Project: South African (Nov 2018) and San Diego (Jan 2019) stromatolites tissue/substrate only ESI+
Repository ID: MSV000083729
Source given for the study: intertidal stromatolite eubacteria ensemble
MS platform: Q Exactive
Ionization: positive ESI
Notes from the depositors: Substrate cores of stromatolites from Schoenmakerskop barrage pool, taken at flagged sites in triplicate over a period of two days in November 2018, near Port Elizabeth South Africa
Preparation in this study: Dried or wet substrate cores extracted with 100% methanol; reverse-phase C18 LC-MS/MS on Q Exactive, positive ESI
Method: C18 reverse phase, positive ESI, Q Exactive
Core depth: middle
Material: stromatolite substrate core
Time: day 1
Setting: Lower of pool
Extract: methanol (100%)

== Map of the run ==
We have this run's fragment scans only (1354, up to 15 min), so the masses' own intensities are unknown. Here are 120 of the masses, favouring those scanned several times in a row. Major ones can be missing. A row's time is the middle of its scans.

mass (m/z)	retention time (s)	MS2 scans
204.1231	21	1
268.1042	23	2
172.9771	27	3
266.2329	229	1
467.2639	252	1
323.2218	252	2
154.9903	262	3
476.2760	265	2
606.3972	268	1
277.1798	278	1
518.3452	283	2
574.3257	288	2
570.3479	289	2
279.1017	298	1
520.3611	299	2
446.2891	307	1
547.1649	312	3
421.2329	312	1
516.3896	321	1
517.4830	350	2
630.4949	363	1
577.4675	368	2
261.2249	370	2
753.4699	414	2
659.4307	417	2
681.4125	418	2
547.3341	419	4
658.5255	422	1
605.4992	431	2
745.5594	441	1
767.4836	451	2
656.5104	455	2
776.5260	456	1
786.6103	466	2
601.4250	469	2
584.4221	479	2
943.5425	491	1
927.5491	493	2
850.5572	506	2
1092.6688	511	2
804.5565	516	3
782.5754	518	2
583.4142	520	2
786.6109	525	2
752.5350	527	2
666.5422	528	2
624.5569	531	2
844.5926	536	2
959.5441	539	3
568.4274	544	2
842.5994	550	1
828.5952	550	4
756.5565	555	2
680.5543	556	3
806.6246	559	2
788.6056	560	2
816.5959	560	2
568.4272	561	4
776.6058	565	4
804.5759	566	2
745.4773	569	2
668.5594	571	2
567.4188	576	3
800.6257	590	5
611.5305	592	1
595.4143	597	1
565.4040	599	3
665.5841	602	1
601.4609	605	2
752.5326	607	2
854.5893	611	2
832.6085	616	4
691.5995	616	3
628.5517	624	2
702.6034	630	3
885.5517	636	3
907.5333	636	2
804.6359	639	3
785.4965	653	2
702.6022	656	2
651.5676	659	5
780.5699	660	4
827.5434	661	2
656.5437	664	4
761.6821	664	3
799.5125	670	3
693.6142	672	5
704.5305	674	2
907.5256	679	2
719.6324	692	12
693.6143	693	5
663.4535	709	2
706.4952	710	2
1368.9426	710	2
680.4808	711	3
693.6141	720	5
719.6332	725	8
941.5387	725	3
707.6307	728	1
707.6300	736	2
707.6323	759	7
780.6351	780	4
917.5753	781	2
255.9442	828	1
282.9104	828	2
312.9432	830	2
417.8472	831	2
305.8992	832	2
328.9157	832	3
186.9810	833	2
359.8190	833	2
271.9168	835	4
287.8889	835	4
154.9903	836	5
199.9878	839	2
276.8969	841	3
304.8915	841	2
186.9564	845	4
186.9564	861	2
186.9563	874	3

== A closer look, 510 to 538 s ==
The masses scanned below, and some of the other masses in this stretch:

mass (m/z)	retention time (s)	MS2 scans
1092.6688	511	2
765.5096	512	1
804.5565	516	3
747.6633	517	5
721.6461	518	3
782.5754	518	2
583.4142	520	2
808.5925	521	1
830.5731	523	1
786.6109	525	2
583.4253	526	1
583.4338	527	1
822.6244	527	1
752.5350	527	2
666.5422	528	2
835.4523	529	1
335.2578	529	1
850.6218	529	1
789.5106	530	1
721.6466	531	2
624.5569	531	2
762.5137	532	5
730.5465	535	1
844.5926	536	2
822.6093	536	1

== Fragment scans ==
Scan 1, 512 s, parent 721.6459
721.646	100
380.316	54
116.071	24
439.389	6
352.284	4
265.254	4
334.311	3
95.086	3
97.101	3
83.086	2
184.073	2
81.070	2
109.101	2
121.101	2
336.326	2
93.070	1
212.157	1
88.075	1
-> Low-mass fragments fit 116.071 C5H10NO2+, 97.101 C7H13+, 95.086 C7H11+. Candidate ion formulas, none certain: C44H85N2O5+, score 0.31. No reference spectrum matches.

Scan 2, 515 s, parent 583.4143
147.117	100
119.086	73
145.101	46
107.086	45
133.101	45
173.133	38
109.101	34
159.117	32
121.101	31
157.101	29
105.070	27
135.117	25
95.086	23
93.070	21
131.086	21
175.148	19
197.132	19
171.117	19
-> Level 3: related to the [M+H]+ ion of Astaxanthin, CC(C=CC=C(C)C=CC1C(C)C(=O)C(=O)CC1(C)C)=CC=CC=C(C)C=CC=C(C)C=CC1C(C)C(=O)C(=O)CC1(C)C, with +H2 -O (-13.9793 Da). So [M+H]+ of C40H54O3. Probably a carbonyl reduced to CH2; the site is not known. The scaffold is a hypothesis.
Peak formulas, by exact mass:
  93.070 C7H9+
  95.086 C7H11+
  105.070 C8H9+
  107.086 C8H11+
  109.101 C8H13+
  119.086 C9H11+
  121.101 C9H13+
  131.086 C10H11+
  133.101 C10H13+
  135.117 C10H15+
  145.101 C11H13+
  147.117 C11H15+
  157.101 C12H13+
  159.117 C12H15+
  171.117 C13H15+
  173.133 C13H17+
  175.148 C13H19+
  197.132 C15H17+

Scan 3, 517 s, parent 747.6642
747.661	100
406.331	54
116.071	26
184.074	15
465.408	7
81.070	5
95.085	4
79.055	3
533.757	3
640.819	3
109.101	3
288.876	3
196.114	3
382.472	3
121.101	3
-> Low-mass fragments fit 121.101 C9H13+, 116.071 C5H10NO2+, 109.101 C8H13+, 95.085 C7H11+, 81.070 C6H9+, 79.055 C6H7+. No formula scored well. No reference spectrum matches.

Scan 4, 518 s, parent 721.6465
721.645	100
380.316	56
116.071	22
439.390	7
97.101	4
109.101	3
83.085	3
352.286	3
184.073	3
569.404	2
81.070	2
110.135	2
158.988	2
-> Low-mass fragments fit 116.071 C5H10NO2+, 109.101 C8H13+, 97.101 C7H13+, 83.085 C6H11+. Candidate ion formulas, none certain: C44H85N2O5+, score 0.27. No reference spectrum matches.

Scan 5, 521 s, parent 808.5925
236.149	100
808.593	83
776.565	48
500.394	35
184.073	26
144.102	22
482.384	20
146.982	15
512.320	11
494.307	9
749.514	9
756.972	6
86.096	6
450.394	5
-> Precursor loses CH4O to 776.565. Low-mass fragments fit 144.102 C7H14NO2+, 86.096 C5H12N+. No formula scored well. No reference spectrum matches.

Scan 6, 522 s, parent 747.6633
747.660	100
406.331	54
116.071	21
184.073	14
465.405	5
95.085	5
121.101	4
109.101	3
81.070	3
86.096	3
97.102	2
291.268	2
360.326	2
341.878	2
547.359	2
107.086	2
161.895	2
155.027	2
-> Low-mass fragments fit 121.101 C9H13+, 116.071 C5H10NO2+, 109.101 C8H13+, 95.085 C7H11+, 81.070 C6H9+. No formula scored well. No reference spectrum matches.

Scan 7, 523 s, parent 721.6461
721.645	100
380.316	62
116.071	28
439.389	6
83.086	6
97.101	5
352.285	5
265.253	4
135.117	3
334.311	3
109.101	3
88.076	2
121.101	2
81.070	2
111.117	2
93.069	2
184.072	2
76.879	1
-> Low-mass fragments fit 135.117 C10H15+, 116.071 C5H10NO2+, 97.101 C7H13+, 83.086 C6H11+. Candidate ion formulas, none certain: C44H85N2O5+, score 0.28. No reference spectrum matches.

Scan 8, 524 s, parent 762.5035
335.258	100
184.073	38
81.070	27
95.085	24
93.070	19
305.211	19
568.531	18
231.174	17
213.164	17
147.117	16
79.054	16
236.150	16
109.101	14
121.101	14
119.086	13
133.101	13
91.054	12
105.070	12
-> Low-mass fragments fit 147.117 C11H15+, 133.101 C10H13+, 121.101 C9H13+, 119.086 C9H11+, 109.101 C8H13+, 105.070 C8H9+, 95.085 C7H11+, 93.070 C7H9+, 91.054 C7H7+, 81.070 C6H9+, 79.054 C6H7+. No formula scored well. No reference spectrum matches.

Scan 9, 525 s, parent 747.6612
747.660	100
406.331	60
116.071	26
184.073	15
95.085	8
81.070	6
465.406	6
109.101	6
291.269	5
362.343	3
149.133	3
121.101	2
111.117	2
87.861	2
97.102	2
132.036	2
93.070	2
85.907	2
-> Low-mass fragments fit 116.071 C5H10NO2+, 109.101 C8H13+, 95.085 C7H11+, 81.070 C6H9+. Candidate ion formulas, none certain: C46H87N2O5+, score 0.19. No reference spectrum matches.

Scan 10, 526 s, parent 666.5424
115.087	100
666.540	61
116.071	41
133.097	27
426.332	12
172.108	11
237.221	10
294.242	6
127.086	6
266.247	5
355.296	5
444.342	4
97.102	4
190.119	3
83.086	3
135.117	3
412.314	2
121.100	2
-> Ion formula probably C38H72N3O6+.
Peak formulas, by exact mass:
  115.087 C5H11N2O+
  116.071 C5H10NO2+
  127.086 C6H11N2O+
  133.097 C5H13N2O2+
  172.108 C7H14N3O2+
  237.221 C16H29O+
  266.247 C17H32NO+
  294.242 C18H32NO2+
  355.296 C20H39N2O3+
  426.332 C23H44N3O4+
  666.540 C38H72N3O6+ precursor

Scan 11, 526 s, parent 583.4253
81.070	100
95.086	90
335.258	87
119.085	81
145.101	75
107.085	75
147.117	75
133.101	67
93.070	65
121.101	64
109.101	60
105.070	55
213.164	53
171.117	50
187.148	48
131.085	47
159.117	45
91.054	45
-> Low-mass fragments fit 171.117 C13H15+, 159.117 C12H15+, 147.117 C11H15+, 145.101 C11H13+, 133.101 C10H13+, 131.085 C10H11+, 121.101 C9H13+, 119.085 C9H11+, 109.101 C8H13+, 107.085 C8H11+, 105.070 C8H9+, 95.086 C7H11+, 93.070 C7H9+, 91.054 C7H7+, 81.070 C6H9+. Possible markers: 91.054 (benzyl or tropylium). No formula scored well. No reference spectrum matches.

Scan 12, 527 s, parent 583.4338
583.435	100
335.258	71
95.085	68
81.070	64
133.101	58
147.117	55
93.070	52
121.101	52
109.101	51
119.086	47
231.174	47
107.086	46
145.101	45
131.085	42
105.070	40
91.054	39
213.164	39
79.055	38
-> Candidate ion formulas, none certain: C37H59O5+, score 0.74; C32H59N2O7+, score 0.18. If C37H59O5+: fragment formulas: 335.258 C21H35O3+, 231.174 C16H23O+, 213.164 C16H21+, 147.117 C11H15+, 145.101 C11H13+, 133.101 C10H13+, 131.085 C10H11+, 121.101 C9H13+, 119.086 C9H11+, 109.101 C8H13+, 107.086 C8H11+, 105.070 C8H9+, 95.085 C7H11+, 93.070 C7H9+, 91.054 C7H7+, 81.070 C6H9+, 79.055 C6H7+. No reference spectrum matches.

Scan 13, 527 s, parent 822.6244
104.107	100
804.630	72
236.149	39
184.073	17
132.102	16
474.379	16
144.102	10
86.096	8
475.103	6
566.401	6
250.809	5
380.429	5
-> [M+H]+ of DGTS 41:8, C51H83NO7 (rule-based lipid annotation).
Peak formulas, by exact mass:
  132.102 C6H14NO2+
  144.102 C7H14NO2+
  236.149 C10H22NO5+
  474.379 C26H52NO6+

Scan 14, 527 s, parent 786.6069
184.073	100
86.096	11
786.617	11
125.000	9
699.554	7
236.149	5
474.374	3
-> Ion formula C44H85NO8P+; adduct and structure open. Likely class: Glycerophospholipids.
Peak formulas, by exact mass:
  86.096 C5H12N+
  125.000 C2H6O4P+
  184.073 C5H15NO4P+
  236.149 C10H22NO5+

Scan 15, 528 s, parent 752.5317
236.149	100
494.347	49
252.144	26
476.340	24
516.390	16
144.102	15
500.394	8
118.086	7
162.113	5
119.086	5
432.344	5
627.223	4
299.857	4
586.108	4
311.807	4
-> Low-mass fragments fit 162.113 C7H16NO3+, 119.086 C9H11+, 118.086 C5H12NO2+. Candidate ion formulas, none certain: C42H74NO10+, score 0.31. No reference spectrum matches.

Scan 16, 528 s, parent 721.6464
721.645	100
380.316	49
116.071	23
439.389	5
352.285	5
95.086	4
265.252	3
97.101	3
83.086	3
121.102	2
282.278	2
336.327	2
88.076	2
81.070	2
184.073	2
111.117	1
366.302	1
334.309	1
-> Low-mass fragments fit 116.071 C5H10NO2+, 97.101 C7H13+, 95.086 C7H11+, 83.086 C6H11+. Candidate ion formulas, none certain: C44H85N2O5+, score 0.20. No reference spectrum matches.

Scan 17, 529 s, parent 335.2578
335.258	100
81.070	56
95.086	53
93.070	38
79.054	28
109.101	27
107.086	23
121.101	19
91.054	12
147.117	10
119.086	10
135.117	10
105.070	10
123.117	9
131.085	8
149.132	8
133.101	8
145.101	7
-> Tentatively the lipid MG 18:3 (C21H36O4, [M+H-H2O]+).
Peak formulas, by exact mass:
  79.054 C6H7+
  81.070 C6H9+
  91.054 C7H7+
  93.070 C7H9+
  95.086 C7H11+
  105.070 C8H9+
  107.086 C8H11+
  109.101 C8H13+
  119.086 C9H11+
  121.101 C9H13+
  123.117 C9H15+
  131.085 C10H11+
  133.101 C10H13+
  135.117 C10H15+
  145.101 C11H13+ (loss of C10H22O3)
  147.117 C11H15+ (loss of C10H20O3)
  149.132 C11H17+ (loss of C10H18O3)
  335.258 C21H35O3+ precursor

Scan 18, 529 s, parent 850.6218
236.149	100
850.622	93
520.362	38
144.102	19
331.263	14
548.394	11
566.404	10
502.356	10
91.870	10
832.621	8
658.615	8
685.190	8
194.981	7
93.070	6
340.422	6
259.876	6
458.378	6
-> Low-mass fragments fit 144.102 C7H14NO2+, 93.070 C7H9+. No formula scored well. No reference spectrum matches. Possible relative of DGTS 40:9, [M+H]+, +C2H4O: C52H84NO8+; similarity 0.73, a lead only.

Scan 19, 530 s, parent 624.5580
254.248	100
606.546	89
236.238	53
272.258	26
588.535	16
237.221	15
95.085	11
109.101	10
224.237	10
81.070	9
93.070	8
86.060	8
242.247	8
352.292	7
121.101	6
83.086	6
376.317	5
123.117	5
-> Likely the lipid Cer 38:2;O4 (C38H73NO5, [M+H]+).
Peak formulas, by exact mass:
  81.070 C6H9+
  83.086 C6H11+
  86.060 C4H8NO+
  93.070 C7H9+
  95.085 C7H11+
  109.101 C8H13+
  121.101 C9H13+
  123.117 C9H15+
  224.237 C15H30N+
  236.238 C16H30N+
  237.221 C16H29O+
  242.247 C15H32NO+
  254.248 C16H32NO+
  272.258 C16H34NO2+
  588.535 C38H70NO3+ (loss of 2 H2O)
  606.546 C38H72NO4+ (loss of H2O)

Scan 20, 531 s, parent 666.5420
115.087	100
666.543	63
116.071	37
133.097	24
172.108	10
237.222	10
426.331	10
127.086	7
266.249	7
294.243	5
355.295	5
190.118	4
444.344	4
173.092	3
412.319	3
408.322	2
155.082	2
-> Ion formula probably C38H72N3O6+.
Peak formulas, by exact mass:
  115.087 C5H11N2O+
  116.071 C5H10NO2+
  127.086 C6H11N2O+
  133.097 C5H13N2O2+
  172.108 C7H14N3O2+
  237.222 C16H29O+
  266.249 C17H32NO+
  294.243 C18H32NO2+
  355.295 C20H39N2O3+
  426.331 C23H44N3O4+
  666.543 C38H72N3O6+ precursor

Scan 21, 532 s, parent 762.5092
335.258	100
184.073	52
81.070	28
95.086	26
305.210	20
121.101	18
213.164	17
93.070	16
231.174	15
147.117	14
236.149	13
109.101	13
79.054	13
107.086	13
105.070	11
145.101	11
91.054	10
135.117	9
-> Ion formula probably C43H73NO8P+. Likely class: Glycerophospholipids. A better scan would help confirm this.
Peak formulas, by exact mass:
  79.054 C6H7+
  81.070 C6H9+
  91.054 C7H7+
  93.070 C7H9+
  95.086 C7H11+
  105.070 C8H9+
  107.086 C8H11+
  109.101 C8H13+
  121.101 C9H13+
  135.117 C10H15+
  145.101 C11H13+
  147.117 C11H15+
  184.073 C5H15NO4P+
  213.164 C16H21+
  231.174 C16H23O+
  236.149 C10H22NO5+
  305.210 C19H29O3+
  335.258 C21H35O3+

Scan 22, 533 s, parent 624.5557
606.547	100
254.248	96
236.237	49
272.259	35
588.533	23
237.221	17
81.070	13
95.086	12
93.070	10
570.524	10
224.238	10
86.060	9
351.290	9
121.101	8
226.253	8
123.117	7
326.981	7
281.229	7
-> Likely the lipid Cer 38:2;O4 (C38H73NO5, [M+H]+).
Peak formulas, by exact mass:
  81.070 C6H9+
  86.060 C4H8NO+
  93.070 C7H9+
  95.086 C7H11+
  121.101 C9H13+
  123.117 C9H15+
  224.238 C15H30N+
  226.253 C15H32N+
  236.237 C16H30N+
  237.221 C16H29O+
  254.248 C16H32NO+
  272.259 C16H34NO2+
  351.290 C22H39O3+
  570.524 C38H68NO2+ (loss of 3 H2O)
  588.533 C38H70NO3+ (loss of 2 H2O)
  606.547 C38H72NO4+ (loss of H2O)

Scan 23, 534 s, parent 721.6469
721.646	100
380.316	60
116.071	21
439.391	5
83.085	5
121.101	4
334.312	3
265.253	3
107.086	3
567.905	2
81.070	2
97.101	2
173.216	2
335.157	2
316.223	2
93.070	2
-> Low-mass fragments fit 121.101 C9H13+, 116.071 C5H10NO2+, 83.085 C6H11+. Candidate ion formulas, none certain: C44H85N2O5+, score 0.21. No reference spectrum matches.

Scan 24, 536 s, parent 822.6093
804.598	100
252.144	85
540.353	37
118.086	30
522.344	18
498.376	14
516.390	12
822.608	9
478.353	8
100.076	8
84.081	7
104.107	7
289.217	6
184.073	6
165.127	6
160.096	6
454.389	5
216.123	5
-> Precursor loses H2O to 804.598. Low-mass fragments fit 118.086 C5H12NO2+, 104.107 C5H14NO+, 84.081 C5H10N+. No formula scored well. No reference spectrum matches.

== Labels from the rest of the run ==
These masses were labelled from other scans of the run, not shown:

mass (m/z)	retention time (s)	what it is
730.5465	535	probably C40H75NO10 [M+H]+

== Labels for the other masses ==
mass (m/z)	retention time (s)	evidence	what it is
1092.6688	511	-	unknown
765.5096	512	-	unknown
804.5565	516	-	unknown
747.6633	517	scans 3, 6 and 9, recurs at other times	unknown (perhaps background, or a peak's tail)
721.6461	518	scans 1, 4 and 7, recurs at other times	unknown (perhaps background, or a peak's tail)
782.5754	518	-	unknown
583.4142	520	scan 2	probably C40H54O3 [M+H]+
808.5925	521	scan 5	unknown
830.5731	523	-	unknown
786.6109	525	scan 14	C44H85NO8P+
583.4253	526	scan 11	unknown
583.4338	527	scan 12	unknown
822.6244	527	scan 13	DGTS 41:8, C51H83NO7 [M+H]+
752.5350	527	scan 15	unknown
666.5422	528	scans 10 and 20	tentatively C38H72N3O6+
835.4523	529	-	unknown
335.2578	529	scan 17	tentatively MG 18:3, C21H36O4 [M+H-H2O]+
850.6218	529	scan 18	unknown
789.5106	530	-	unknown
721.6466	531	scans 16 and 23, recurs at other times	unknown (perhaps background, or a peak's tail)
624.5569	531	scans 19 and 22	likely Cer 38:2;O4, C38H73NO5 [M+H]+
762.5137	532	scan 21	tentatively C43H73NO8P+
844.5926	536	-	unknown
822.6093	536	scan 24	unknown